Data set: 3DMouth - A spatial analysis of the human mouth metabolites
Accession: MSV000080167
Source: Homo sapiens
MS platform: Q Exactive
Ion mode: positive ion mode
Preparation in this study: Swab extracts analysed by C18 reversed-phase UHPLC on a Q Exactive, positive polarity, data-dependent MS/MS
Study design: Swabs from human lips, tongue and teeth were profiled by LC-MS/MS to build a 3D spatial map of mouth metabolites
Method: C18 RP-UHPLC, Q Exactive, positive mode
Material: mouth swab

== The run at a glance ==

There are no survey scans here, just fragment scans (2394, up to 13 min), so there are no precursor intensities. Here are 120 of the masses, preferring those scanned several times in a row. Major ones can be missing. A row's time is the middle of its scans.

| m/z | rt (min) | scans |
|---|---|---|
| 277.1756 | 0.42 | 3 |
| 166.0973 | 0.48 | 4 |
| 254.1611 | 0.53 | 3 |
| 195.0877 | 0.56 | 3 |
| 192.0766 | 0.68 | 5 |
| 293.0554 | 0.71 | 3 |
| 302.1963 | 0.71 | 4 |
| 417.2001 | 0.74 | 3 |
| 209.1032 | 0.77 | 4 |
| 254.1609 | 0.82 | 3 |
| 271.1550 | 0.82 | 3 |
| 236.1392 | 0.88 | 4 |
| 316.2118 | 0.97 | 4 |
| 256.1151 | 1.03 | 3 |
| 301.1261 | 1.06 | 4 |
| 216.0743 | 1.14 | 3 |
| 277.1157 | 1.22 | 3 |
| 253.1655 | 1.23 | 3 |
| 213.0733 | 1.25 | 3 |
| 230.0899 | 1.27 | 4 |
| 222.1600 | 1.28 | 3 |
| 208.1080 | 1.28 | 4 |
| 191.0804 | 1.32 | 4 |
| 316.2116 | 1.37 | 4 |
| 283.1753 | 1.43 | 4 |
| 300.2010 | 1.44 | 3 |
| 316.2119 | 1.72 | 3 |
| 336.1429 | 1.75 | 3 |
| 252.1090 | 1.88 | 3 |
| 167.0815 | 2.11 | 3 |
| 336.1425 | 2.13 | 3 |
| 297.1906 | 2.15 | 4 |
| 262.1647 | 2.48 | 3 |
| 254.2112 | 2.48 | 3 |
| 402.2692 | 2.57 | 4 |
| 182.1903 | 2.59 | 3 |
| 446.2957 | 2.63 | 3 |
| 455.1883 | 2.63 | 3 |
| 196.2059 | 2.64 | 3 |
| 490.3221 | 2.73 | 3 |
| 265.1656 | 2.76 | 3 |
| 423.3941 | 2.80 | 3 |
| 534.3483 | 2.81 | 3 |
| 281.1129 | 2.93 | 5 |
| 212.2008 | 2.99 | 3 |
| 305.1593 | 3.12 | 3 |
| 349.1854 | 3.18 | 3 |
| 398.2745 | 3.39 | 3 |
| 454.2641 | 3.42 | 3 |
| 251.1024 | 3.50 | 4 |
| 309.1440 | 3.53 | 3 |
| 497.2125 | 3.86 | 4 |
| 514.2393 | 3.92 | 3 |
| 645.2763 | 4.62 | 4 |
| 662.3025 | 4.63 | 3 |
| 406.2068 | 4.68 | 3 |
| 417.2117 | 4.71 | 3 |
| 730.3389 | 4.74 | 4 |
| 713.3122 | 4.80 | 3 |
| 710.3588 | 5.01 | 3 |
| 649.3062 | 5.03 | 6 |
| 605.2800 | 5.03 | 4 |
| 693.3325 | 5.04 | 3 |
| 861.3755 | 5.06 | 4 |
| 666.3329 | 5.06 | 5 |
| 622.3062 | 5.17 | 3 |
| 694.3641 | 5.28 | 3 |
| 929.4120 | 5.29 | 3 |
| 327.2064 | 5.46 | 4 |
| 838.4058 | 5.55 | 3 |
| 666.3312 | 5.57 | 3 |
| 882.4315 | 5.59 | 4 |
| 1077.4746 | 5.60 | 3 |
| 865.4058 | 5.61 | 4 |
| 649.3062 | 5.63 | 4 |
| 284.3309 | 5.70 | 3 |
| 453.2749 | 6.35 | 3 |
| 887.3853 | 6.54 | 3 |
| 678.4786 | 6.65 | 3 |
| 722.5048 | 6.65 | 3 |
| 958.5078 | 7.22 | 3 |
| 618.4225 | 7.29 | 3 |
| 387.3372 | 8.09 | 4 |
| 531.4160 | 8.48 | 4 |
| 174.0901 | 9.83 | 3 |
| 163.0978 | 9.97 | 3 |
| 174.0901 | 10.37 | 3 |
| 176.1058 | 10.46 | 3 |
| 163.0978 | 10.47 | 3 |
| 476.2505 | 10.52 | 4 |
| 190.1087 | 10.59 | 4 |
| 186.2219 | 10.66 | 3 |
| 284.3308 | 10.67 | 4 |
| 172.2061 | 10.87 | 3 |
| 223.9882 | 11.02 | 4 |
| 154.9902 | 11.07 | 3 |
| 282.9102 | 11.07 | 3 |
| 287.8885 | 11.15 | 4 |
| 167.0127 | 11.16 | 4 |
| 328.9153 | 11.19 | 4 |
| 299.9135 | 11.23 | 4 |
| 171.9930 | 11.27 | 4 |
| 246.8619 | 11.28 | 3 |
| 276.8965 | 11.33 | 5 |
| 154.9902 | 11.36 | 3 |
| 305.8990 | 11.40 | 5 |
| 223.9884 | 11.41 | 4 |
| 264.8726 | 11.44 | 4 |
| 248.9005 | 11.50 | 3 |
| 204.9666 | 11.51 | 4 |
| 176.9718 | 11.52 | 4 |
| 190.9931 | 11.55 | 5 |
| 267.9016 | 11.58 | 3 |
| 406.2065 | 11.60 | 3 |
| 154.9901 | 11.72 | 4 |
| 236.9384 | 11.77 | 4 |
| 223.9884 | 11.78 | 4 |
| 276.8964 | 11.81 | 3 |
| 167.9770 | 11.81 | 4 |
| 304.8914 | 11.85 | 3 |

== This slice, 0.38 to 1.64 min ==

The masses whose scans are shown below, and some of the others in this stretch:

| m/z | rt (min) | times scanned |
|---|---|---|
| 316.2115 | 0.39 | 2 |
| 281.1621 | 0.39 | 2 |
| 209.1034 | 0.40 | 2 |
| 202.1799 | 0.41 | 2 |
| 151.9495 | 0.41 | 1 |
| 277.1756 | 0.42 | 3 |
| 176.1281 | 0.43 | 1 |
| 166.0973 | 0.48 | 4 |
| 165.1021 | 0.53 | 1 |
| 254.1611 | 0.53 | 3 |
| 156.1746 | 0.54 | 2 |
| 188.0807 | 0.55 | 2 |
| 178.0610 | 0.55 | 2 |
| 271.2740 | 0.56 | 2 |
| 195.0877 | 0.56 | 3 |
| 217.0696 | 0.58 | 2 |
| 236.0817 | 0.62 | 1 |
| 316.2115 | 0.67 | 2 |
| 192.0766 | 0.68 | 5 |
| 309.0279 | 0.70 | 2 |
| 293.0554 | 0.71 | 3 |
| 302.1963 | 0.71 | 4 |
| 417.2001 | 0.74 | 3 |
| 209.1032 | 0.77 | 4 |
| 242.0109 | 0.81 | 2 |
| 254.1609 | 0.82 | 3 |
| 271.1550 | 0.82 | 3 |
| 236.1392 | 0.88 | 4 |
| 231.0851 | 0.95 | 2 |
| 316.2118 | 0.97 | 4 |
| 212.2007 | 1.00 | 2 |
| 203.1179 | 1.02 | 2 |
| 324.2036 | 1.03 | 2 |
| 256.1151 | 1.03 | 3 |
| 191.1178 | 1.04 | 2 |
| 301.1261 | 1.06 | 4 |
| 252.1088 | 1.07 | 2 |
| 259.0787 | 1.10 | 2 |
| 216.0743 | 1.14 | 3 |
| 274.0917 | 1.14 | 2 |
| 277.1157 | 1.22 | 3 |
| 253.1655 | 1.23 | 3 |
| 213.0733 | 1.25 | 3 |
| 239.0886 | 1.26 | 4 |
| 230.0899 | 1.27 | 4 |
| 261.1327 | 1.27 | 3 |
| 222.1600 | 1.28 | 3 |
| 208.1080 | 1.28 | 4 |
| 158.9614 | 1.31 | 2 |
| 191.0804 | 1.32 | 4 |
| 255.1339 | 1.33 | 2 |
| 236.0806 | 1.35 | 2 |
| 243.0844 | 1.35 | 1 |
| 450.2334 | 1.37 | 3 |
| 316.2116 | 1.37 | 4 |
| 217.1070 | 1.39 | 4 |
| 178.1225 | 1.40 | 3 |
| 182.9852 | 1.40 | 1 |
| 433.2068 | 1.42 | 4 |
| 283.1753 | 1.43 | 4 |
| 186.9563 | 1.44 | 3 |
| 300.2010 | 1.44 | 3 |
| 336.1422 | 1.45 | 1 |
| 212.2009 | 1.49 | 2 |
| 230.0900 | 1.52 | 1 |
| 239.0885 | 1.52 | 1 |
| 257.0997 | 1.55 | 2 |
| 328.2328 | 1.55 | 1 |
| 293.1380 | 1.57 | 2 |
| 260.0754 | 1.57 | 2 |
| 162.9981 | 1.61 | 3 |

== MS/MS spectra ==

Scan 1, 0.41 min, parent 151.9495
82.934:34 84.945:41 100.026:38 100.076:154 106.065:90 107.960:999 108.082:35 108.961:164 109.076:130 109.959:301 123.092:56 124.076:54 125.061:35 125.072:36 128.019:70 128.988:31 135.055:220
Neutral losses: CO2 to 107.960.

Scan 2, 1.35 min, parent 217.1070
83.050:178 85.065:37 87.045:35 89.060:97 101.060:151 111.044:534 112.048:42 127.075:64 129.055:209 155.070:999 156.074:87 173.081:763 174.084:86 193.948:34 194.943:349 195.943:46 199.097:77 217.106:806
Best ion formula, uncertain: C10H17O5+. Confidence 0.86.
Assigned peaks:
83.050 = C5H7O+
89.060 = C4H9O2+
101.060 = C5H9O2+
111.044 = C6H7O2+
127.075 = C7H11O2+ loss of C3H6O3
129.055 = C6H9O3+ loss of C4H8O2
173.081 = C8H13O4+ loss of C2H4O
199.097 = C10H15O4+ loss of H2O
217.106 = precursor

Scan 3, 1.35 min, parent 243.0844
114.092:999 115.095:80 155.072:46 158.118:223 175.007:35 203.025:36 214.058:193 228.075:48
Best ion formula, uncertain: C11H15O6+. May be an in-source fragment. Much of the strong signal is not assigned to this ion.

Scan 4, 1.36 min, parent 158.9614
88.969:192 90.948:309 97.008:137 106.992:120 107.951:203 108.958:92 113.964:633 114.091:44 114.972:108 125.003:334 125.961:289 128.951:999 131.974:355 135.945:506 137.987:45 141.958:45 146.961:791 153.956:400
Reads as salt cluster ion. Confidence 0.80.

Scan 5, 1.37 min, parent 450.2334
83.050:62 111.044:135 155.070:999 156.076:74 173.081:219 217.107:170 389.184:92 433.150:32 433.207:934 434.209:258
[M+NH4]+ of C20H32O10, probably 1,4,7,14,17,20-hexaoxacyclohexacosane-8,13,21,26-tetrone, O=C1CCCCC(=O)OCCOCCOC(=O)CCCCC(=O)OCCOCCO1. Confidence 0.74. Likely class: Carboxylic acids and derivatives.
Possible structures for C20H32O10 [M+NH4]+ (probability):
0.74 1,4,7,14,17,20-hexaoxacyclohexacosane-8,13,21,26-tetrone, O=C1CCCCC(=O)OCCOCCOC(=O)CCCCC(=O)OCCOCCO1
0.26 something else
Assigned peaks:
83.050 = C5H7O+
111.044 = C6H7O2+
173.081 = C8H13O4+
217.107 = C10H17O5+
389.184 = C18H29O9+ loss of C2H7NO
433.207 = C20H33O10+ loss of NH3

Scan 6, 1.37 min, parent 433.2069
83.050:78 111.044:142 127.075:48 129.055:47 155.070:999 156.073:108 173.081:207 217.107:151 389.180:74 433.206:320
[M+H]+ of C20H32O10; best candidate, uncertain: 1,4,7,14,17,20-hexaoxacyclohexacosane-8,13,21,26-tetrone, O=C1CCCCC(=O)OCCOCCOC(=O)CCCCC(=O)OCCOCCO1. Confidence 0.67. Likely class: Carboxylic acids and derivatives.
Possible structures for C20H32O10 [M+H]+ (probability):
0.67 1,4,7,14,17,20-hexaoxacyclohexacosane-8,13,21,26-tetrone, O=C1CCCCC(=O)OCCOCCOC(=O)CCCCC(=O)OCCOCCO1
0.33 something else
Assigned peaks:
83.050 = C5H7O+
111.044 = C6H7O2+
127.075 = C7H11O2+
129.055 = C6H9O3+
173.081 = C8H13O4+
217.107 = C10H17O5+
389.180 = C18H29O9+ loss of C2H4O
433.206 = precursor

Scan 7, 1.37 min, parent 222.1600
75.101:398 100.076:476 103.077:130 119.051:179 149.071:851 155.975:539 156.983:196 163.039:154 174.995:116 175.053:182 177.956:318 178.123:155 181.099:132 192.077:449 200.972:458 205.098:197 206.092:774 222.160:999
Ion C12H20N3O+, likely [M+H]+ of C12H19N3O; structure open. Much of the strong signal is not assigned to this ion.

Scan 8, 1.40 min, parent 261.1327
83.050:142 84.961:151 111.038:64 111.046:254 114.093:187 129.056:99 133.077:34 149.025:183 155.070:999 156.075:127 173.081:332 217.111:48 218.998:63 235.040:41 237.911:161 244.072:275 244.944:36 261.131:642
Probably not a sample metabolite as such: magnesium adduct ion, MgC12H19N3O2+. Confidence 0.65.

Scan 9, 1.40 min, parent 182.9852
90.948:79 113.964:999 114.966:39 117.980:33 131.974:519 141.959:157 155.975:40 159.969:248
Reads as inorganic or metal-containing ion. Confidence 0.80.

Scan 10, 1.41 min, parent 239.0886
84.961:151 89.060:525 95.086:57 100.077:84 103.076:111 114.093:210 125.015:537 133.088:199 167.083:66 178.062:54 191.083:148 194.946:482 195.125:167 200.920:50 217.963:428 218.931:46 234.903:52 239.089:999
Best ion formula, uncertain: C10H16NaO5+. This ion alone may not settle the call. Much of the strong signal is not assigned to this ion.

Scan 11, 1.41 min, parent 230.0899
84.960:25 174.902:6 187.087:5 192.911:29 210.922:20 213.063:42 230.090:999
Ion formula C10H13N3NaO2+; adduct and structure open. This ion alone may not settle the call.

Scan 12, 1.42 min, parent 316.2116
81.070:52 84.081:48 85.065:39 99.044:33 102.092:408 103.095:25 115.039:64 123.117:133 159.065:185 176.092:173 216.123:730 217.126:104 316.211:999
[M+H]+ of C16H29NO5; best candidate, uncertain: COC(=O)CCC(=O)OCCN1C(C)(C)CC(O)CC1(C)C. Confidence 0.64.
Possible structures for C16H29NO5 [M+H]+ (probability):
0.64 COC(=O)CCC(=O)OCCN1C(C)(C)CC(O)CC1(C)C
0.06 C=C(CC(=O)OC)OOCCN1C(C)(C)CC(O)CC1(C)C
0.03 COC(=O)CCC(=O)OCCN1C(C)(C)CCC(O)C1(C)C
0.27 something else
Assigned peaks:
81.070 = C6H9+
84.081 = C5H10N+
85.065 = C5H9O+
99.044 = C5H7O2+
102.092 = C5H12NO+
115.039 = C5H7O3+
123.117 = C9H15+
159.065 = C7H11O4+
176.092 = C7H14NO4+
216.123 = C10H18NO4+
316.211 = precursor

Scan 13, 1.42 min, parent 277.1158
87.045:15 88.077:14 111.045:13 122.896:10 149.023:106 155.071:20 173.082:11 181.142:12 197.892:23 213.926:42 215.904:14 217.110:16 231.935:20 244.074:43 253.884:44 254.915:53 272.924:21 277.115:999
Ion formula C12H18N2NaO4+; adduct and structure open. This ion alone may not settle the call.

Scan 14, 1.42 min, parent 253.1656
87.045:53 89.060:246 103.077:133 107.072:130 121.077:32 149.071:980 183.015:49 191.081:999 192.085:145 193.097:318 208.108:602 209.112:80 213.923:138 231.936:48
Best ion formula, uncertain: C11H25O6+. A better scan would help confirm this. Much of the strong signal is not assigned to this ion.

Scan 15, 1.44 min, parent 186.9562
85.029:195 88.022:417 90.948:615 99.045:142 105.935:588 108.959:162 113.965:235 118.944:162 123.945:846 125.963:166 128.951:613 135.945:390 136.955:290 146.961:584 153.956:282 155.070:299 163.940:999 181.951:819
Reads as inorganic or metal-containing ion. Confidence 0.80.

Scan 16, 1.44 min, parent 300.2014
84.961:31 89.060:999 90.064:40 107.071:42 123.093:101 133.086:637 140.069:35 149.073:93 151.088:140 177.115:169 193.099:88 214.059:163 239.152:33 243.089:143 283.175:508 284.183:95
[M+NH4]+ of C12H26O7, probably Hexaethylene glycol, OCCOCCOCCOCCOCCOCCO. A better scan would help confirm this. Confidence 0.73.
Possible structures for C12H26O7 [M+NH4]+ (probability):
0.73 Hexaethylene glycol, OCCOCCOCCOCCOCCOCCO
0.27 something else
Assigned peaks:
89.060 = C4H9O2+ (piece *CCOCCO)
107.071 = C4H11O3+ (piece *OCCOCCO)
283.175 = C12H27O7+ loss of NH3

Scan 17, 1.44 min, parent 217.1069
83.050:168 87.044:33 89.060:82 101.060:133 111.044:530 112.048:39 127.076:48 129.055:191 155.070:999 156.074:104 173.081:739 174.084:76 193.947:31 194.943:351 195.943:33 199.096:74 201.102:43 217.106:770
Best ion formula, uncertain: C10H17O5+. Confidence 0.86.
Assigned peaks:
83.050 = C5H7O+
89.060 = C4H9O2+
101.060 = C5H9O2+
111.044 = C6H7O2+
127.076 = C7H11O2+ loss of C3H6O3
129.055 = C6H9O3+ loss of C4H8O2
173.081 = C8H13O4+ loss of C2H4O
199.096 = C10H15O4+ loss of H2O
217.106 = precursor

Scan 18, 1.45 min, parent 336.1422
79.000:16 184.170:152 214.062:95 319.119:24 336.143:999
Ion formula C16H19N5NaO2+; adduct and structure open. A better scan would help confirm this.

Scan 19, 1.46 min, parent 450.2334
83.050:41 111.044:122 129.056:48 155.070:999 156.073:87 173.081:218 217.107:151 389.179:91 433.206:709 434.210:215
[M+NH4]+ of C20H32O10, probably 1,4,7,14,17,20-hexaoxacyclohexacosane-8,13,21,26-tetrone, O=C1CCCCC(=O)OCCOCCOC(=O)CCCCC(=O)OCCOCCO1. Confidence 0.74. Likely class: Carboxylic acids and derivatives.
Possible structures for C20H32O10 [M+NH4]+ (probability):
0.74 1,4,7,14,17,20-hexaoxacyclohexacosane-8,13,21,26-tetrone, O=C1CCCCC(=O)OCCOCCOC(=O)CCCCC(=O)OCCOCCO1
0.26 something else
Assigned peaks:
83.050 = C5H7O+
111.044 = C6H7O2+
129.056 = C6H9O3+
173.081 = C8H13O4+
217.107 = C10H17O5+
389.179 = C18H29O9+ loss of C2H7NO
433.206 = C20H33O10+ loss of NH3

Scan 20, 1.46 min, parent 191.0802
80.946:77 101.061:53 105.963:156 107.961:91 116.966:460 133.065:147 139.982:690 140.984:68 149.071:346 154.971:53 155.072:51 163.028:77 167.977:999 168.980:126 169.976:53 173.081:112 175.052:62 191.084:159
Reads as inorganic or metal-containing ion. A better scan would help confirm this. Confidence 0.76.

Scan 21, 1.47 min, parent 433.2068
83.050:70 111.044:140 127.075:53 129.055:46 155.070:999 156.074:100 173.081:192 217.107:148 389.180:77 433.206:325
[M+H]+ of C20H32O10; best candidate, uncertain: 1,4,7,14,17,20-hexaoxacyclohexacosane-8,13,21,26-tetrone, O=C1CCCCC(=O)OCCOCCOC(=O)CCCCC(=O)OCCOCCO1. Confidence 0.67. Likely class: Carboxylic acids and derivatives.
Possible structures for C20H32O10 [M+H]+ (probability):
0.67 1,4,7,14,17,20-hexaoxacyclohexacosane-8,13,21,26-tetrone, O=C1CCCCC(=O)OCCOCCOC(=O)CCCCC(=O)OCCOCCO1
0.33 something else
Assigned peaks:
83.050 = C5H7O+
111.044 = C6H7O2+
127.075 = C7H11O2+
129.055 = C6H9O3+
173.081 = C8H13O4+
217.107 = C10H17O5+
389.180 = C18H29O9+ loss of C2H4O
433.206 = precursor

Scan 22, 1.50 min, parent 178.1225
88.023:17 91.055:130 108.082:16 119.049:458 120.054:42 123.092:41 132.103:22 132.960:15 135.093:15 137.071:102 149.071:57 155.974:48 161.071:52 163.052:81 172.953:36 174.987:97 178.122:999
Best ion formula, uncertain: C11H16NO+. Confidence 0.81.
Assigned peaks:
91.055 = C7H7+ loss of C4H9NO
119.049 = C8H7O+ loss of C3H9N
178.122 = precursor

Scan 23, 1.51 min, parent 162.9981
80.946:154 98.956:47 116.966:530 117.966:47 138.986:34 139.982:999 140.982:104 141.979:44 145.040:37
Reads as inorganic or metal-containing ion. Confidence 0.80.

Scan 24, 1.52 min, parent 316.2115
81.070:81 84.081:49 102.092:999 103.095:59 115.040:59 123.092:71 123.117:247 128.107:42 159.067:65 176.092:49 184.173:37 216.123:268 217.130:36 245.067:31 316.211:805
Ion C16H30NO5+, likely [M+H]+ of C16H29NO5; structure open. Confidence 0.89. Likely class: Fatty Acyls.
Possible structures for C16H29NO5 [M+H]+ (probability):
0.11 COC(=O)CCC(=O)OCCN1C(C)(C)CC(O)CC1(C)C
0.03 CC1(C)CC(OC(=O)CCCC(=O)O)CC(C)(C)N1CCO (in silico)
0.03 COC(=O)CCC(=O)OC1CC(C)(C)N(CCO)C(C)(C)C1 (in silico)
0.83 something else
Assigned peaks:
81.070 = C6H9+
84.081 = C5H10N+
102.092 = C5H12NO+
115.040 = C5H7O3+
123.117 = C9H15+
128.107 = C7H14NO+
176.092 = C7H14NO4+
216.123 = C10H18NO4+
316.211 = precursor

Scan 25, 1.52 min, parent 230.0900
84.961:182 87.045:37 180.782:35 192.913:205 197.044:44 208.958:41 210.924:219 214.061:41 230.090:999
Ion formula C10H13N3NaO2+; adduct and structure open. This ion alone may not settle the call.

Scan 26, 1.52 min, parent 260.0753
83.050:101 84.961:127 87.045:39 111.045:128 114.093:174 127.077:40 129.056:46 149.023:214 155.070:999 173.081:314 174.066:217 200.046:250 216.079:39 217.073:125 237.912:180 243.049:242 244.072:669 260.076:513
Ion C9H11N5NaO3+, likely [M+Na]+ of C9H11N5O3; structure open. A better scan would help confirm this. Confidence 0.71.
Assigned peaks:
83.050 = C5H7O+
111.045 = C6H7O2+
129.056 = C6H9O3+
173.081 = C7H10N4Na+ loss of C2HNO3
174.066 = C9H8N3O+ loss of H3N2NaO2
243.049 = C9H8N4NaO3+ loss of NH3
260.076 = precursor

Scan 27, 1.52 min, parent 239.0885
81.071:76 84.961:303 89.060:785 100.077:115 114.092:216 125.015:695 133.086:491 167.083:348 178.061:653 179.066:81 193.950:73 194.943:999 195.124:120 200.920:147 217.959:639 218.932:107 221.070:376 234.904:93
Small ions: 89.060 C4H9O2+, 81.071 C6H9+.

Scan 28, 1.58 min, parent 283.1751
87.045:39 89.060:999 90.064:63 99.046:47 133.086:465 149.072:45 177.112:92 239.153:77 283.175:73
Elutes with scan 16, and together they fit one molecule, C12H26O7, as [M+NH4]+ there and [M+H]+ here. Putatively Hexaethylene glycol (C12H26O7, [M+H]+): OCCOCCOCCOCCOCCOCCO. Belongs to Organooxygen compounds.
Assigned peaks:
87.045 = C4H7O2+
89.060 = C4H9O2+ (piece *CCOCCO)
177.112 = C8H17O4+ (piece *CCOCCOCCOCCO)
283.175 = precursor

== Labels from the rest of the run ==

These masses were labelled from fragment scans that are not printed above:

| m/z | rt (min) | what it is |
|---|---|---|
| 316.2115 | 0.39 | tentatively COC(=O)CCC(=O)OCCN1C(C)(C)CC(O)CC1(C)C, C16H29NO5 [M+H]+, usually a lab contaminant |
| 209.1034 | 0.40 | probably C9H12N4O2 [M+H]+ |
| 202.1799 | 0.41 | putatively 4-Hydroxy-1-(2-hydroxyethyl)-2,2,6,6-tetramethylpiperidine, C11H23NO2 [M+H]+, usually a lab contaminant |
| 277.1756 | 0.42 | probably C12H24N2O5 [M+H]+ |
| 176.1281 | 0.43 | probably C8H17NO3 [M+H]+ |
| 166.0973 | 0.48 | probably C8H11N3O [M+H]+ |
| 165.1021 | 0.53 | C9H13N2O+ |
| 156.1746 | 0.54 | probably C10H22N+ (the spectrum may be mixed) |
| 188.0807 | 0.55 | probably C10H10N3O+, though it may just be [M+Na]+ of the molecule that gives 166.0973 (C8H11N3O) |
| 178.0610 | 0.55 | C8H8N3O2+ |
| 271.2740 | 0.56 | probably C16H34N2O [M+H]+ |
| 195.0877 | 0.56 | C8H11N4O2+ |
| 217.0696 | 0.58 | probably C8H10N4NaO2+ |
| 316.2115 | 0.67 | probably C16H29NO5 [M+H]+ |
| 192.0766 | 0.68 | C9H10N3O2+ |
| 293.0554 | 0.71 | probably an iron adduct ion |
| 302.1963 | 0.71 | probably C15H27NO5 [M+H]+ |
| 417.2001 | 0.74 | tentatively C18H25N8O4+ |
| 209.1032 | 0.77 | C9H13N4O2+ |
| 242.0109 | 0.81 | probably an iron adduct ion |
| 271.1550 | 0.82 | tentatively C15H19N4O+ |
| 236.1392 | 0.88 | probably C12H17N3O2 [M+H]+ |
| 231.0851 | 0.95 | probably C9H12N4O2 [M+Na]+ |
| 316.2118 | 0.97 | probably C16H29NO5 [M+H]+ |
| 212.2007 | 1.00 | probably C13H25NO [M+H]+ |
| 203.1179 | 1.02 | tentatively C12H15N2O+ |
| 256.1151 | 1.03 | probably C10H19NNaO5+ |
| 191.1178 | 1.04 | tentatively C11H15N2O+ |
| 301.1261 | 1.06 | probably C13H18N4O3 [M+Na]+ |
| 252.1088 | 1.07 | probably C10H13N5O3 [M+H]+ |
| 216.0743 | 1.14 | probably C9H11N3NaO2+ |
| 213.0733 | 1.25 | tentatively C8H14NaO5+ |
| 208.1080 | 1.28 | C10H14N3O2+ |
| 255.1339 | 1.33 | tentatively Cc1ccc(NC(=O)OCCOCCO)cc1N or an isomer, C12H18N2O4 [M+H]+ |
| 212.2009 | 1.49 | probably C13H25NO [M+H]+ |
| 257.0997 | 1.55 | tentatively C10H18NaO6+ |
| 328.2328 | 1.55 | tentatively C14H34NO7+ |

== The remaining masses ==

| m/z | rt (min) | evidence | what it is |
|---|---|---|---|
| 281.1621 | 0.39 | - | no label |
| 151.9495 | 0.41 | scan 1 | no label |
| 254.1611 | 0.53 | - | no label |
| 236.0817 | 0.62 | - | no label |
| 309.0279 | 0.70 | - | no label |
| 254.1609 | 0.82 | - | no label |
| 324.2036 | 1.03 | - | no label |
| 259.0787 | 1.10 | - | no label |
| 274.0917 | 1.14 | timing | probably [M+Na]+ of the molecule that gives 252.1088 (C10H13N5O3) |
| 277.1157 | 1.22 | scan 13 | probably C12H18N2NaO4+ |
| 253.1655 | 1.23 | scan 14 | tentatively C11H25O6+ (the spectrum may be mixed) |
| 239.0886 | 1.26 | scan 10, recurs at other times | tentatively C10H16NaO5+ (the spectrum may be mixed) (perhaps background, or a peak's tail) |
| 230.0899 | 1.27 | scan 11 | probably C10H13N3NaO2+ |
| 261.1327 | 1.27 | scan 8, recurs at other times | probably a magnesium adduct ion (perhaps background, or a peak's tail) |
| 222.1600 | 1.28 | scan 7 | probably C12H19N3O [M+H]+ (the spectrum may be mixed) |
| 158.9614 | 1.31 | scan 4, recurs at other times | probably a salt cluster ion (perhaps background, or a peak's tail) |
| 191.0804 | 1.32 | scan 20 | probably an inorganic or metal-containing ion |
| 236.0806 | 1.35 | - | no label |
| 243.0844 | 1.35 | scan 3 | tentatively C11H15O6+ (the spectrum may be mixed) |
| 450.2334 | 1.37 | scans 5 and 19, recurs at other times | likely 1,4,7,14,17,20-hexaoxacyclohexacosane-8,13,21,26-tetrone, C20H32O10 [M+NH4]+, usually a lab contaminant (perhaps background, or a peak's tail) |
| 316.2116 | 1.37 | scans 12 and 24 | tentatively COC(=O)CCC(=O)OCCN1C(C)(C)CC(O)CC1(C)C, C16H29NO5 [M+H]+, usually a lab contaminant |
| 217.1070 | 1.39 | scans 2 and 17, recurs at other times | tentatively C10H17O5+ (perhaps background, or a peak's tail) |
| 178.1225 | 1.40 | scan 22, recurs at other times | tentatively C11H16NO+ (perhaps background, or a peak's tail) |
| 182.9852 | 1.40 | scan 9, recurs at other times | probably an inorganic or metal-containing ion (perhaps background, or a peak's tail) |
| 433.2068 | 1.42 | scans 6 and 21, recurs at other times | tentatively 1,4,7,14,17,20-hexaoxacyclohexacosane-8,13,21,26-tetrone, C20H32O10 [M+H]+, usually a lab contaminant (perhaps background, or a peak's tail) |
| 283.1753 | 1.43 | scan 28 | putatively Hexaethylene glycol, C12H26O7 [M+H]+, usually a lab contaminant |
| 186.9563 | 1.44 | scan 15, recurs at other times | probably an inorganic or metal-containing ion (perhaps background, or a peak's tail) |
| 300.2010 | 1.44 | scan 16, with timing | probably [M+NH4]+ of the molecule that gives 283.1753 (putatively Hexaethylene glycol), usually a lab contaminant |
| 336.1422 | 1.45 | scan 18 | probably C16H19N5NaO2+ |
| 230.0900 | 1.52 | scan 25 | probably C10H13N3NaO2+ |
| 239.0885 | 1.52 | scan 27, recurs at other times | no label (perhaps background, or a peak's tail) |
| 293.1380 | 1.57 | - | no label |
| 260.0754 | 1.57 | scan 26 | probably C9H11N5O3 [M+Na]+ |
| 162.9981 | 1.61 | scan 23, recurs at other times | probably an inorganic or metal-containing ion (perhaps background, or a peak's tail) |

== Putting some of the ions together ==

- At 1.07 min, 2 masses probably come from one molecule, C10H13N5O3: 252.1088 [M+H]+ and 274.0917 [M+Na]+.
- At 1.43 min, 2 masses probably come from one molecule, putatively Hexaethylene glycol (C12H26O7), usually a lab contaminant: 283.1753 [M+H]+ and 300.2010 [M+NH4]+.